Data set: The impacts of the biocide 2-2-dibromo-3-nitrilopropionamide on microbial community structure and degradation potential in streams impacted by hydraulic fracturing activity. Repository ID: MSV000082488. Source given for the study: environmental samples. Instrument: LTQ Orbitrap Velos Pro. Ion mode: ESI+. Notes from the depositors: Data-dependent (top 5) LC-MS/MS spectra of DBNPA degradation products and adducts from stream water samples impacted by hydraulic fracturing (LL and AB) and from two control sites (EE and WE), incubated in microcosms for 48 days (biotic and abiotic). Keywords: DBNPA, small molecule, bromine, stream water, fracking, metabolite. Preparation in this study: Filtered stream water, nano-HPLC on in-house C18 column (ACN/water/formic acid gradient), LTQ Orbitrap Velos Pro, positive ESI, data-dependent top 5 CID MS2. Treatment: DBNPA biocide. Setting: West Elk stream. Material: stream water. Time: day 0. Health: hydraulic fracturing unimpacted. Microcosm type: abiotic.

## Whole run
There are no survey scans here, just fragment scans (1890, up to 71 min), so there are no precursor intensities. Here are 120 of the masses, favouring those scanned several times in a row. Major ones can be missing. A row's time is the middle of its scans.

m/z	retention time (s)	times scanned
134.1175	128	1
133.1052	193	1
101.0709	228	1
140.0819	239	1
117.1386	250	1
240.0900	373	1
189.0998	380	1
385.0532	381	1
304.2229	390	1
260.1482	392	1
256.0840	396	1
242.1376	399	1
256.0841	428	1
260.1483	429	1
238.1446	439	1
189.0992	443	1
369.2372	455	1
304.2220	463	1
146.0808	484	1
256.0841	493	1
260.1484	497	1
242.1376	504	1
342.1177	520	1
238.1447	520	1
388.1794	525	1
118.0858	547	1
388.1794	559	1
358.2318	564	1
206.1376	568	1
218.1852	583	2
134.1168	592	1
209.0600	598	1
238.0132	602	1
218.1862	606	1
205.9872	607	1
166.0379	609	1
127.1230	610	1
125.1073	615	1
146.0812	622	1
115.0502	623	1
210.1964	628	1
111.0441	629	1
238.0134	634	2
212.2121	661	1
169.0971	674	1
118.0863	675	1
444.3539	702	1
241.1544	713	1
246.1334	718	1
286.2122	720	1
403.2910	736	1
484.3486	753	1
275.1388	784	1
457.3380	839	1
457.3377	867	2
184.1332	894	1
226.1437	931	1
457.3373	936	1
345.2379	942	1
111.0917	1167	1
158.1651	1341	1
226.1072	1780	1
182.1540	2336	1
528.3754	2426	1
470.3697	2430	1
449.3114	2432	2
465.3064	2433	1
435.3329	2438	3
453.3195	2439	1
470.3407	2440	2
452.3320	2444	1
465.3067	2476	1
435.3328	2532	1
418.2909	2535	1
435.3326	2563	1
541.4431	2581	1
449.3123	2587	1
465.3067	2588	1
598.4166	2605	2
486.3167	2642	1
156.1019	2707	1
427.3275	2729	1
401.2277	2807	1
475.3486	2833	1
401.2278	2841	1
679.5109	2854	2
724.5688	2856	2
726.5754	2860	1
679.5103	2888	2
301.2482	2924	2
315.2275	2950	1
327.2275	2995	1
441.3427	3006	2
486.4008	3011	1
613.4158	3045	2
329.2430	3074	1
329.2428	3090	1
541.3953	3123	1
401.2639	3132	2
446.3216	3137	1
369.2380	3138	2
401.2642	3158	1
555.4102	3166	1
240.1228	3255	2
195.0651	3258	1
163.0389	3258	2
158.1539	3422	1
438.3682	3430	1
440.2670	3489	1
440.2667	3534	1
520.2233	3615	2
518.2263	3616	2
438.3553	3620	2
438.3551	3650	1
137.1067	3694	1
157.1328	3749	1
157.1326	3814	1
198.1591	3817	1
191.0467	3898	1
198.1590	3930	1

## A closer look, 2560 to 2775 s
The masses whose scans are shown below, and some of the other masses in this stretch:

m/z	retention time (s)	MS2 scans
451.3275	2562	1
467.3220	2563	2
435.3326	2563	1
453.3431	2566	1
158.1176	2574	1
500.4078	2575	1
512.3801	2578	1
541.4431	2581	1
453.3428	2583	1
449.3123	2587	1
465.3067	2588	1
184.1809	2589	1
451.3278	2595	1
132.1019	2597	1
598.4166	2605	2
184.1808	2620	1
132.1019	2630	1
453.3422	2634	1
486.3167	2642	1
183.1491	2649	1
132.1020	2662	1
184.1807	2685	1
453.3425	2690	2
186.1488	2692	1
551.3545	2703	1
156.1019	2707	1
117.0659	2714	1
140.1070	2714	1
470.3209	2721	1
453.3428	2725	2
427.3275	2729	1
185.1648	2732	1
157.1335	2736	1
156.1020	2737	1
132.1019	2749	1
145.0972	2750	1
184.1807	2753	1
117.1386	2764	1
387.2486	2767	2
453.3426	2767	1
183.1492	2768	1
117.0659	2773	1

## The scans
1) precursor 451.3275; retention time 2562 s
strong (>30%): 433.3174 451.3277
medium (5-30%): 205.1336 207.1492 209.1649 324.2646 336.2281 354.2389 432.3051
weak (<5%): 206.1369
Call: Best ion formula, uncertain: C24H43N4O4+.
Possible structures for C24H42N4O4 [M+H]+ (probability):
- O=C1CCCCC(=O)NCCCCCCNC(=O)CCCCC(=O)NCCCCC=CN1 (in silico), p=12%
- none of these, p=88%
Peaks:
- 205.1336 = C12H17N2O+
- 207.1492 = C12H19N2O+
- 209.1649 = C12H21N2O+
- 324.2646 = C18H34N3O2+
- 336.2281 = C18H30N3O3+
- 354.2389 = C18H32N3O4+ (C6H11N lost)
- 433.3174 = C24H41N4O3+ (H2O lost)
- 451.3277 = C24H43N4O4+ precursor

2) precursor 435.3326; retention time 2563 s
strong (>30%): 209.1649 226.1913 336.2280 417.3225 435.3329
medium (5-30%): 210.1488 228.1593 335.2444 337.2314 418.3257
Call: Best ion formula, uncertain: C24H43N4O3+. Another ion of the same compound would help confirm this.
Peaks:
- 209.1649 = C12H21N2O+
- 210.1488 = C12H20NO2+
- 226.1913 = C12H24N3O+
- 228.1593 = C12H22NO3+
- 335.2444 = C18H31N4O2+
- 336.2280 = C18H30N3O3+ (C6H13N lost)
- 417.3225 = C24H41N4O2+ (H2O lost)
- 435.3329 = C24H43N4O3+ precursor

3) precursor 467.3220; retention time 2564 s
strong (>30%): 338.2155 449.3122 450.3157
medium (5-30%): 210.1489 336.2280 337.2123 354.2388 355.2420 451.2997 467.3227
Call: Composition C24H43N4O5+; not identified further. A better scan would help confirm this.

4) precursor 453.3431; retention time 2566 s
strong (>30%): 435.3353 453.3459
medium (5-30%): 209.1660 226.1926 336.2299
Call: [M+H]+ of C24H44N4O4; best candidate, uncertain: O=C1CCCCC(=O)NCCCCCCNC(=O)CCCCC(=O)NCCCCCCN1.
Possible structures for C24H44N4O4 [M+H]+ (probability):
- O=C1CCCCC(=O)NCCCCCCNC(=O)CCCCC(=O)NCCCCCCN1, p=64%
- O=C1CCCCCNC(=O)CCCCCNC(=O)CCCCCNC(=O)CCCCCN1, p=8%
- none of these, p=28%
Peaks:
- 209.1660 = C12H21N2O+
- 435.3353 = C24H43N4O3+ (H2O lost)
- 453.3459 = C24H45N4O4+ precursor

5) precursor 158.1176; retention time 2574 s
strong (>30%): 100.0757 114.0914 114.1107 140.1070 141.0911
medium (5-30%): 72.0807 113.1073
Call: Ion C8H16NO2+, likely [M+H]+ of C8H15NO2; structure open.
Peaks:
- 72.0807 = C4H10N+ (C4H6O2 lost)
- 100.0757 = C5H10NO+ (C3H6O lost)
- 114.0914 = C6H12NO+ (C2H4O lost)
- 140.1070 = C8H14NO+ (H2O lost)
- 141.0911 = C8H13O2+ (NH3 lost)

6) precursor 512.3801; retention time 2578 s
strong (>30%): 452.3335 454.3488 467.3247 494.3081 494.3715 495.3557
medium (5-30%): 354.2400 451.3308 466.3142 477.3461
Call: Precursor loses NH3 to 495.3557, H2O to 494.3715, H2O + NH3 to 477.3461, C2H7N to 467.3247.

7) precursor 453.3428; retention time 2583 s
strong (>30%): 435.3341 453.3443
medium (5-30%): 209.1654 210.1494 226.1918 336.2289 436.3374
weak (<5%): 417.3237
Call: [M+H]+ of C24H44N4O4; a weak lead is O=C1CCCCC(=O)NCCCCCCNC(=O)CCCCC(=O)NCCCCCCN1 or something close to it. Likely class: Lactams.
Possible structures for C24H44N4O4 [M+H]+ (probability):
- O=C1CCCCC(=O)NCCCCCCNC(=O)CCCCC(=O)NCCCCCCN1, p=38%
- O=C1CCCCCNC(=O)CCCCCNC(=O)CCCCCNC(=O)CCCCCN1, p=8%
- none of these, p=54%
Peaks:
- 209.1654 = C12H21N2O+
- 210.1494 = C12H20NO2+
- 226.1918 = C12H24N3O+
- 336.2289 = C18H30N3O3+
- 417.3237 = C24H41N4O2+ (2 H2O lost)
- 435.3341 = C24H43N4O3+ (H2O lost)
- 453.3443 = C24H45N4O4+ precursor

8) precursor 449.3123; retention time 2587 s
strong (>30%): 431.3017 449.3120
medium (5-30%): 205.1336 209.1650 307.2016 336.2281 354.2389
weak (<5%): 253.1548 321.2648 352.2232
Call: Best ion formula, uncertain: C24H41N4O4+.
Peaks:
- 205.1336 = C12H17N2O+
- 209.1650 = C12H21N2O+
- 253.1548 = C13H21N2O3+
- 307.2016 = C17H27N2O3+
- 321.2648 = C18H33N4O+
- 336.2281 = C18H30N3O3+
- 352.2232 = C18H30N3O4+ (C6H11N lost)
- 354.2389 = C18H32N3O4+ (C6H9N lost)
- 431.3017 = C24H39N4O3+ (H2O lost)
- 449.3120 = C24H41N4O4+ precursor

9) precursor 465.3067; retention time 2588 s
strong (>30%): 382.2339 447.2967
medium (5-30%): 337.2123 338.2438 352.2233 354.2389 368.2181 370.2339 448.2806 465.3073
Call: Ion C24H41N4O5+, likely [M+H]+ of C24H40N4O5; structure open.
Peaks:
- 337.2123 = C18H29N2O4+
- 338.2438 = C18H32N3O3+
- 352.2233 = C18H30N3O4+
- 354.2389 = C18H32N3O4+
- 368.2181 = C18H30N3O5+ (C6H11N lost)
- 370.2339 = C18H32N3O5+ (C6H9N lost)
- 382.2339 = C19H32N3O5+ (C5H9N lost)
- 447.2967 = C24H39N4O4+ (H2O lost)
- 448.2806 = C24H38N3O5+ (NH3 lost)
- 465.3073 = C24H41N4O5+ precursor

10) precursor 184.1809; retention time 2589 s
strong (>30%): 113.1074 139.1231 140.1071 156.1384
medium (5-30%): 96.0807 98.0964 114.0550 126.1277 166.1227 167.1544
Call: Composition C10H22N3+; not identified further.
Peaks:
- 96.0807 = C6H10N+ (C4H12N2 lost)
- 98.0964 = C6H12N+ (C4H10N2 lost)
- 113.1074 = C6H13N2+ (C4H9N lost)
- 126.1277 = C8H16N+ (C2H6N2 lost)
- 139.1231 = C8H15N2+ (C2H7N lost)
- 167.1544 = C10H19N2+ (NH3 lost)

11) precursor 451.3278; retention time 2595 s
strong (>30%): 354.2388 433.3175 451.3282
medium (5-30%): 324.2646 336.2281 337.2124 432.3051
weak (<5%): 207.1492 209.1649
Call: Best ion formula, uncertain: C24H43N4O4+.
Possible structures for C24H42N4O4 [M+H]+ (probability):
- O=C1CCCCC(=O)NCCCCCCNC(=O)CCCCC(=O)NCCCCC=CN1 (in silico), p=12%
- none of these, p=88%
Peaks:
- 207.1492 = C12H19N2O+
- 209.1649 = C12H21N2O+
- 324.2646 = C18H34N3O2+
- 336.2281 = C18H30N3O3+
- 337.2124 = C18H29N2O4+
- 354.2388 = C18H32N3O4+ (C6H11N lost)
- 433.3175 = C24H41N4O3+ (H2O lost)
- 451.3282 = C24H43N4O4+ precursor

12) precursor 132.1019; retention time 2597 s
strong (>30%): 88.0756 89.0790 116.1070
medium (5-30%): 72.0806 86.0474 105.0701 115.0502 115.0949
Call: Ion C6H14NO2+, likely [M+H]+ of C6H13NO2; structure open. Some main peaks are unassigned, so the spectrum may be mixed.

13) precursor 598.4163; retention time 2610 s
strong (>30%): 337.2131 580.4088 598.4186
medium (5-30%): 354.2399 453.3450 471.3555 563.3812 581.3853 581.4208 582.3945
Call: Ion C30H56N5O7+, likely [M+H]+ of C30H55N5O7; structure open.
Peaks:
- 337.2131 = C18H29N2O4+
- 354.2399 = C18H32N3O4+
- 563.3812 = C30H51N4O6+ (H2O + NH3 lost)
- 580.4088 = C30H54N5O6+ (H2O lost)
- 598.4186 = C30H56N5O7+ precursor

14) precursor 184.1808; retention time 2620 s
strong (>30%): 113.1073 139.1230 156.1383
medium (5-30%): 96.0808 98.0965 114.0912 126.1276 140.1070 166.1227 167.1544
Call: Composition C10H22N3+; not identified further.
Peaks:
- 96.0808 = C6H10N+ (C4H12N2 lost)
- 98.0965 = C6H12N+ (C4H10N2 lost)
- 113.1073 = C6H13N2+ (C4H9N lost)
- 126.1276 = C8H16N+ (C2H6N2 lost)
- 139.1230 = C8H15N2+ (C2H7N lost)
- 167.1544 = C10H19N2+ (NH3 lost)

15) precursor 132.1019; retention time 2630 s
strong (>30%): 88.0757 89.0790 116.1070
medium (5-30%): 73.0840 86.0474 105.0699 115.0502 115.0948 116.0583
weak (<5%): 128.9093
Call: Ion C6H14NO2+, likely [M+H]+ of C6H13NO2; structure open. Some main peaks are unassigned, so the spectrum may be mixed.

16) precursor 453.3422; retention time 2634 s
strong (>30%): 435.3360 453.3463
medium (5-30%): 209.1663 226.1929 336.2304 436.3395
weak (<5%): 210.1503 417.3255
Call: [M+H]+ of C24H44N4O4; best candidate, uncertain: O=C1CCCCC(=O)NCCCCCCNC(=O)CCCCC(=O)NCCCCCCN1.
Possible structures for C24H44N4O4 [M+H]+ (probability):
- O=C1CCCCC(=O)NCCCCCCNC(=O)CCCCC(=O)NCCCCCCN1, p=65%
- O=C1CCCCCNC(=O)CCCCCNC(=O)CCCCCNC(=O)CCCCCN1, p=8%
- none of these, p=27%
Peaks:
- 210.1503 = C12H20NO2+
- 435.3360 = C24H43N4O3+ (H2O lost)
- 453.3463 = C24H45N4O4+ precursor

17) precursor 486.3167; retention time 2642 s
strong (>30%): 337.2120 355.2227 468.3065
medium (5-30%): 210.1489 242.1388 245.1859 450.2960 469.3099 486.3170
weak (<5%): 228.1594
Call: Ion C24H44N3O7+, likely [M+H]+ of C24H43N3O7; structure open.
Possible structures for C24H43N3O7 [M+H]+ (probability):
- O=C(O)CCCCCNC(=O)CCCCCNC(=O)CCCCCNC(=O)CCCCC(=O)O, p=25%
- none of these, p=75%
Peaks:
- 210.1489 = C12H20NO2+
- 228.1594 = C12H22NO3+
- 242.1388 = C12H20NO4+
- 245.1859 = C12H25N2O3+
- 337.2120 = C18H29N2O4+
- 355.2227 = C18H31N2O5+
- 450.2960 = C24H40N3O5+ (2 H2O lost)
- 468.3065 = C24H42N3O6+ (H2O lost)
- 486.3170 = C24H44N3O7+ precursor

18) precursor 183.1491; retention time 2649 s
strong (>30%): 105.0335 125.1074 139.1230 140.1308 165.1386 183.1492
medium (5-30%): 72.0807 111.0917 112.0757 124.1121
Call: Ion C10H19N2O+, likely [M+H]+ of C10H18N2O; structure open.
Peaks:
- 72.0807 = C4H10N+
- 111.0917 = C6H11N2+ (C4H8O lost)
- 112.0757 = C6H10NO+ (C4H9N lost)
- 124.1121 = C8H14N+ (C2H5NO lost)
- 125.1074 = C7H13N2+ (C3H6O lost)
- 139.1230 = C8H15N2+ (C2H4O lost)
- 165.1386 = C10H17N2+ (H2O lost)
- 183.1492 = C10H19N2O+ precursor

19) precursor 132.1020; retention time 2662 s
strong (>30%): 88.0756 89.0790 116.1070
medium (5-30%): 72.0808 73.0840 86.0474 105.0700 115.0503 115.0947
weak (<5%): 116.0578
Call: Ion C6H14NO2+, likely [M+H]+ of C6H13NO2; structure open. Some main peaks are unassigned, so the spectrum may be mixed.

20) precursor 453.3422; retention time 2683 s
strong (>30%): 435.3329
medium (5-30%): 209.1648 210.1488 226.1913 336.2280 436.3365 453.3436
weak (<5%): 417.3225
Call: [M+H]+ of C24H44N4O4; best candidate, uncertain: O=C1CCCCC(=O)NCCCCCCNC(=O)CCCCC(=O)NCCCCCCN1. Likely class: Lactams.
Possible structures for C24H44N4O4 [M+H]+ (probability):
- O=C1CCCCC(=O)NCCCCCCNC(=O)CCCCC(=O)NCCCCCCN1, p=65%
- O=C1CCCCCNC(=O)CCCCCNC(=O)CCCCCNC(=O)CCCCCN1, p=8%
- none of these, p=27%
Peaks:
- 209.1648 = C12H21N2O+
- 210.1488 = C12H20NO2+
- 226.1913 = C12H24N3O+
- 336.2280 = C18H30N3O3+
- 417.3225 = C24H41N4O2+ (2 H2O lost)
- 435.3329 = C24H43N4O3+ (H2O lost)
- 453.3436 = C24H45N4O4+ precursor

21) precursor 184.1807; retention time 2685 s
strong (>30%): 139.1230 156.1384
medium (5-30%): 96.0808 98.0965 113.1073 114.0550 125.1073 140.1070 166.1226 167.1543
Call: Composition C10H22N3+; not identified further. Some main peaks are unassigned, so the spectrum may be mixed.

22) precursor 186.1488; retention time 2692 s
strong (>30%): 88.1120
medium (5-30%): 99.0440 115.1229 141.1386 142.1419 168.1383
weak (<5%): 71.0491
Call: Ion C10H20NO2+, likely [M+H]+ of C10H19NO2; structure open.
Possible structures for C10H19NO2 [M+H]+ (probability):
- N-(2-methylbutyl)-4-oxopentanamide, CCC(C)CNC(=O)CCC(C)=O, p=15%
- 4-oxo-N-pentylpentanamide, CCCCCNC(=O)CCC(C)=O, p=6%
- none of these, p=79%
Peaks:
- 71.0491 = C4H7O+
- 88.1120 = C5H14N+ (C5H6O2 lost)
- 99.0440 = C5H7O2+ (C5H13N lost)
- 168.1383 = C10H18NO+ (H2O lost)

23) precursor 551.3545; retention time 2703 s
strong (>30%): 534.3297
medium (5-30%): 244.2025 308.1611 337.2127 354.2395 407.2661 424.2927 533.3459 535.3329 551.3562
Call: Best ion formula, uncertain: C27H47N6O6+.
Peaks:
- 244.2025 = C12H26N3O2+
- 308.1611 = C15H22N3O4+
- 337.2127 = C18H29N2O4+
- 354.2395 = C18H32N3O4+
- 407.2661 = C21H35N4O4+
- 424.2927 = C21H38N5O4+
- 533.3459 = C27H45N6O5+ (H2O lost)
- 534.3297 = C27H44N5O6+ (NH3 lost)
- 551.3562 = C27H47N6O6+ precursor

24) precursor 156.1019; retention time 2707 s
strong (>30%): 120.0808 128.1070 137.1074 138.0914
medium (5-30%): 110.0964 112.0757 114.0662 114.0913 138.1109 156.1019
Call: Ion C8H14NO2+, likely [M+H]+ of C8H13NO2; structure open.
Peaks:
- 110.0964 = C7H12N+ (CH2O2 lost)
- 112.0757 = C6H10NO+ (C2H4O lost)
- 114.0913 = C6H12NO+ (C2H2O lost)
- 120.0808 = C8H10N+ (2 H2O lost)
- 128.1070 = C7H14NO+ (CO lost)
- 138.0914 = C8H12NO+ (H2O lost)
- 156.1019 = C8H14NO2+ precursor

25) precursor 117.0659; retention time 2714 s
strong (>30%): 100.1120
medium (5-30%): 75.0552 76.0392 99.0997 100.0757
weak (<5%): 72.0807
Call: Composition C4H9N2O2+; not identified further. Some main peaks are unassigned, so the spectrum may be mixed.

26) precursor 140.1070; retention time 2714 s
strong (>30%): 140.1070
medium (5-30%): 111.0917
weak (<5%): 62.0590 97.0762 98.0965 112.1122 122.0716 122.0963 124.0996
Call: Ion C8H14NO+, likely [M+H]+ of C8H13NO; structure open.
Possible structures for C8H13NO [M+H]+ (probability):
- Tropinone, CN1C2CCC1CC(=O)C2, p=13%
- 4,4-dimethyl-3,5-dihydro-1H-azepin-2-one, CC1(C)CC=CNC(=O)C1, p=5%
- none of these, p=82%
Peaks:
- 62.0590 = C2H8NO+ (C6H6 lost)
- 98.0965 = C6H12N+ (C2H2O lost)
- 112.1122 = C7H14N+ (CO lost)
- 122.0716 = C8H10O+•
- 122.0963 = C8H12N+ (H2O lost)
- 140.1070 = C8H14NO+ precursor

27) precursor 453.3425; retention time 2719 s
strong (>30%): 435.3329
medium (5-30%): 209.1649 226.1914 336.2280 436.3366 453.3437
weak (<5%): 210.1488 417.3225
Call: [M+H]+ of C24H44N4O4; best candidate, uncertain: O=C1CCCCC(=O)NCCCCCCNC(=O)CCCCC(=O)NCCCCCCN1.
Possible structures for C24H44N4O4 [M+H]+ (probability):
- O=C1CCCCC(=O)NCCCCCCNC(=O)CCCCC(=O)NCCCCCCN1, p=65%
- O=C1CCCCCNC(=O)CCCCCNC(=O)CCCCCNC(=O)CCCCCN1, p=8%
- none of these, p=27%
Peaks:
- 209.1649 = C12H21N2O+
- 210.1488 = C12H20NO2+
- 226.1914 = C12H24N3O+
- 336.2280 = C18H30N3O3+
- 417.3225 = C24H41N4O2+ (2 H2O lost)
- 435.3329 = C24H43N4O3+ (H2O lost)
- 453.3437 = C24H45N4O4+ precursor

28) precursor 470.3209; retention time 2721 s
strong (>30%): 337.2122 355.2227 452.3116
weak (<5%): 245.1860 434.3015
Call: Ion C24H44N3O6+, likely [M+H]+ of C24H43N3O6; structure open.
Peaks:
- 245.1860 = C12H25N2O3+
- 337.2122 = C18H29N2O4+
- 355.2227 = C18H31N2O5+
- 434.3015 = C24H40N3O4+ (2 H2O lost)
- 452.3116 = C24H42N3O5+ (H2O lost)

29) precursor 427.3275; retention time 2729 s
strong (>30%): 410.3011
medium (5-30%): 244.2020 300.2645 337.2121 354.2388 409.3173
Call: Ion C22H43N4O4+, likely [M+H]+ of C22H42N4O4; structure open.
Peaks:
- 244.2020 = C12H26N3O2+
- 300.2645 = C16H34N3O2+
- 354.2388 = C18H32N3O4+ (C4H11N lost)
- 409.3173 = C22H41N4O3+ (H2O lost)
- 410.3011 = C22H40N3O4+ (NH3 lost)

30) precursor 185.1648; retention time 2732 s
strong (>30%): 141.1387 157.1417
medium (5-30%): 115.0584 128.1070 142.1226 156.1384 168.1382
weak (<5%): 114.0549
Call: Best ion formula, uncertain: C10H21N2O+. Some main peaks are unassigned, so the spectrum may be mixed.

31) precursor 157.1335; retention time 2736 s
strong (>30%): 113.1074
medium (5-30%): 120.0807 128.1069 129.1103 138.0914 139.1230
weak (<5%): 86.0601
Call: Ion C8H17N2O+, likely [M+H]+ of C8H16N2O; structure open.
Peaks:
- 86.0601 = C4H8NO+ (C4H9N lost)
- 113.1074 = C6H13N2+ (C2H4O lost)
- 128.1069 = C7H14NO+ (CH3N lost)
- 139.1230 = C8H15N2+ (H2O lost)

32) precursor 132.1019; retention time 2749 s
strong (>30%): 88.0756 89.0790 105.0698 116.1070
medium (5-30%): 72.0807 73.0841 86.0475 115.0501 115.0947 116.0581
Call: Ion C6H14NO2+, likely [M+H]+ of C6H13NO2; structure open. Some main peaks are unassigned, so the spectrum may be mixed.

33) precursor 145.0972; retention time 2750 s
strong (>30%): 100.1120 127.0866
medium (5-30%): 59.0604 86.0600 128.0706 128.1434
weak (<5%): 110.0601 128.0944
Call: Ion C6H13N2O2+, likely [M+H]+ of C6H12N2O2; structure open.
Peaks:
- 59.0604 = C2H7N2+ (C4H6O2 lost)
- 86.0600 = C4H8NO+ (C2H5NO lost)
- 110.0601 = C6H8NO+ (H2O + NH3 lost)
- 127.0866 = C6H11N2O+ (H2O lost)
- 128.0706 = C6H10NO2+ (NH3 lost)

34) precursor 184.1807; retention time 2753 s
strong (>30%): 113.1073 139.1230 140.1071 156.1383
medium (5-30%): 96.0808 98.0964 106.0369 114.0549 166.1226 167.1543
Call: Best ion formula, uncertain: C10H22N3+. This spectrum alone may not be enough to confirm it.
Peaks:
- 96.0808 = C6H10N+ (C4H12N2 lost)
- 98.0964 = C6H12N+ (C4H10N2 lost)
- 113.1073 = C6H13N2+ (C4H9N lost)
- 139.1230 = C8H15N2+ (C2H7N lost)
- 167.1543 = C10H19N2+ (NH3 lost)

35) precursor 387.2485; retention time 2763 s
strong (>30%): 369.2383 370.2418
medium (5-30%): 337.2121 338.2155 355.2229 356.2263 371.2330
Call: Ion C19H35N2O6+, likely [M+H]+ of C19H34N2O6; structure open. A better scan would help confirm this.
Possible structures for C19H34N2O6 [M+H]+ (probability):
- COC(=O)CCCCC(=O)NCCCCCCNC(=O)CCCCC(=O)O (in silico), p=12%
- none of these, p=88%
Peaks:
- 337.2121 = C18H29N2O4+
- 355.2229 = C18H31N2O5+ (CH4O lost)
- 369.2383 = C19H33N2O5+ (H2O lost)

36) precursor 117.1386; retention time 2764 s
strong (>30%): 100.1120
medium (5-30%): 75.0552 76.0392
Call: Best ion formula, uncertain: C6H17N2+. This spectrum alone may not be enough to confirm it.
Possible structures for C6H16N2 [M+H]+ (probability):
- 1,6-Hexanediamine, NCCCCCCN, p=19%
- none of these, p=81%
Peaks:
- 100.1120 = C6H14N+ (NH3 lost)

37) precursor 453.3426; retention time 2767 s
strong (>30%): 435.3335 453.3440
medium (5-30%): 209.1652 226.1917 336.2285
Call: [M+H]+ of C24H44N4O4; best candidate, uncertain: O=C1CCCCC(=O)NCCCCCCNC(=O)CCCCC(=O)NCCCCCCN1. Likely class: Lactams.
Possible structures for C24H44N4O4 [M+H]+ (probability):
- O=C1CCCCC(=O)NCCCCCCNC(=O)CCCCC(=O)NCCCCCCN1, p=64%
- O=C1CCCCCNC(=O)CCCCCNC(=O)CCCCCNC(=O)CCCCCN1, p=8%
- none of these, p=28%
Peaks:
- 209.1652 = C12H21N2O+
- 226.1917 = C12H24N3O+
- 336.2285 = C18H30N3O3+
- 435.3335 = C24H43N4O3+ (H2O lost)
- 453.3440 = C24H45N4O4+ precursor

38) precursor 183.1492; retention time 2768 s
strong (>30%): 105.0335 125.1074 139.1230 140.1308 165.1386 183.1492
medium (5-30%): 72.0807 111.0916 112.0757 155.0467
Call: Ion C10H19N2O+, likely [M+H]+ of C10H18N2O; structure open.
Peaks:
- 72.0807 = C4H10N+
- 111.0916 = C6H11N2+ (C4H8O lost)
- 112.0757 = C6H10NO+ (C4H9N lost)
- 125.1074 = C7H13N2+ (C3H6O lost)
- 139.1230 = C8H15N2+ (C2H4O lost)
- 165.1386 = C10H17N2+ (H2O lost)
- 183.1492 = C10H19N2O+ precursor

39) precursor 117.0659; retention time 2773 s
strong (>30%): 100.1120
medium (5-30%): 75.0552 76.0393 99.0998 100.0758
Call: Composition C4H9N2O2+; not identified further. Some main peaks are unassigned, so the spectrum may be mixed.

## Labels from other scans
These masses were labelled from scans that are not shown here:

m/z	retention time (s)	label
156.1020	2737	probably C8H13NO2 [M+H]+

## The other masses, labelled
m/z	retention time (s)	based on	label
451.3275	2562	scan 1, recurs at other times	tentatively C24H43N4O4+ (perhaps background, or a peak's tail)
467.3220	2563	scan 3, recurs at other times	probably C24H43N4O5+ (perhaps background, or a peak's tail)
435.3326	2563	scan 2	tentatively C24H43N4O3+
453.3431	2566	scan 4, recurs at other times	tentatively O=C1CCCCC(=O)NCCCCCCNC(=O)CCCCC(=O)NCCCCCCN1, C24H44N4O4 [M+H]+, usually a lab contaminant (perhaps background, or a peak's tail)
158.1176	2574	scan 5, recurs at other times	probably C8H15NO2 [M+H]+ (perhaps background, or a peak's tail)
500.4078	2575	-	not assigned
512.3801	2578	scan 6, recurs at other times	not assigned (perhaps background, or a peak's tail)
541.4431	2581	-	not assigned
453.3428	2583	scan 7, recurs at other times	tentatively O=C1CCCCC(=O)NCCCCCCNC(=O)CCCCC(=O)NCCCCCCN1 or an isomer, C24H44N4O4 [M+H]+, usually a lab contaminant (perhaps background, or a peak's tail)
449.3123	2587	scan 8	tentatively C24H41N4O4+
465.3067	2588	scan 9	probably C24H40N4O5 [M+H]+
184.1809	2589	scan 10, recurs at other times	C10H22N3+ (perhaps background, or a peak's tail)
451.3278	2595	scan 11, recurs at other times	tentatively C24H43N4O4+ (perhaps background, or a peak's tail)
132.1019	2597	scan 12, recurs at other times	probably C6H13NO2 [M+H]+ (the spectrum may be mixed) (perhaps background, or a peak's tail)
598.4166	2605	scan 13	probably C30H55N5O7 [M+H]+
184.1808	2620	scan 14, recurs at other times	C10H22N3+ (perhaps background, or a peak's tail)
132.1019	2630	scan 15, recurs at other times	probably C6H13NO2 [M+H]+ (the spectrum may be mixed) (perhaps background, or a peak's tail)
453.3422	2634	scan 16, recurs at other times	tentatively O=C1CCCCC(=O)NCCCCCCNC(=O)CCCCC(=O)NCCCCCCN1, C24H44N4O4 [M+H]+, usually a lab contaminant (perhaps background, or a peak's tail)
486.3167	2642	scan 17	probably C24H43N3O7 [M+H]+
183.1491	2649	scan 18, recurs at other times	probably C10H18N2O [M+H]+ (perhaps background, or a peak's tail)
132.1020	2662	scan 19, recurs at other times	probably C6H13NO2 [M+H]+ (the spectrum may be mixed) (perhaps background, or a peak's tail)
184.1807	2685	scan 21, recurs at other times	probably C10H22N3+ (the spectrum may be mixed) (perhaps background, or a peak's tail)
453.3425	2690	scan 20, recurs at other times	tentatively O=C1CCCCC(=O)NCCCCCCNC(=O)CCCCC(=O)NCCCCCCN1, C24H44N4O4 [M+H]+, usually a lab contaminant (perhaps background, or a peak's tail)
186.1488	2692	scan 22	probably C10H19NO2 [M+H]+
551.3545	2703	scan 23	tentatively C27H47N6O6+
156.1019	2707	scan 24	probably C8H13NO2 [M+H]+
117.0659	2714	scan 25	probably C4H9N2O2+ (the spectrum may be mixed)
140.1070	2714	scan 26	probably C8H13NO [M+H]+
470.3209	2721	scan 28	probably C24H43N3O6 [M+H]+
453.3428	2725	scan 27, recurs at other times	tentatively O=C1CCCCC(=O)NCCCCCCNC(=O)CCCCC(=O)NCCCCCCN1, C24H44N4O4 [M+H]+, usually a lab contaminant (perhaps background, or a peak's tail)
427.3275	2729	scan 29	probably C22H42N4O4 [M+H]+
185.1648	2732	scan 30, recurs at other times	tentatively C10H21N2O+ (the spectrum may be mixed) (perhaps background, or a peak's tail)
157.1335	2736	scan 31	probably C8H16N2O [M+H]+
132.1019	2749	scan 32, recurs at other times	probably C6H13NO2 [M+H]+ (the spectrum may be mixed) (perhaps background, or a peak's tail)
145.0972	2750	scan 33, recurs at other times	probably C6H12N2O2 [M+H]+ (perhaps background, or a peak's tail)
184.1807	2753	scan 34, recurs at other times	tentatively C10H22N3+ (perhaps background, or a peak's tail)
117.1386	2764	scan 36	tentatively C6H17N2+
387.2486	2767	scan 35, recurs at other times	probably C19H34N2O6 [M+H]+ (perhaps background, or a peak's tail)
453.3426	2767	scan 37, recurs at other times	tentatively O=C1CCCCC(=O)NCCCCCCNC(=O)CCCCC(=O)NCCCCCCN1, C24H44N4O4 [M+H]+, usually a lab contaminant (perhaps background, or a peak's tail)
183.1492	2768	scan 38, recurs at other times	probably C10H18N2O [M+H]+ (perhaps background, or a peak's tail)
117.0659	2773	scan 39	probably C4H9N2O2+ (the spectrum may be mixed)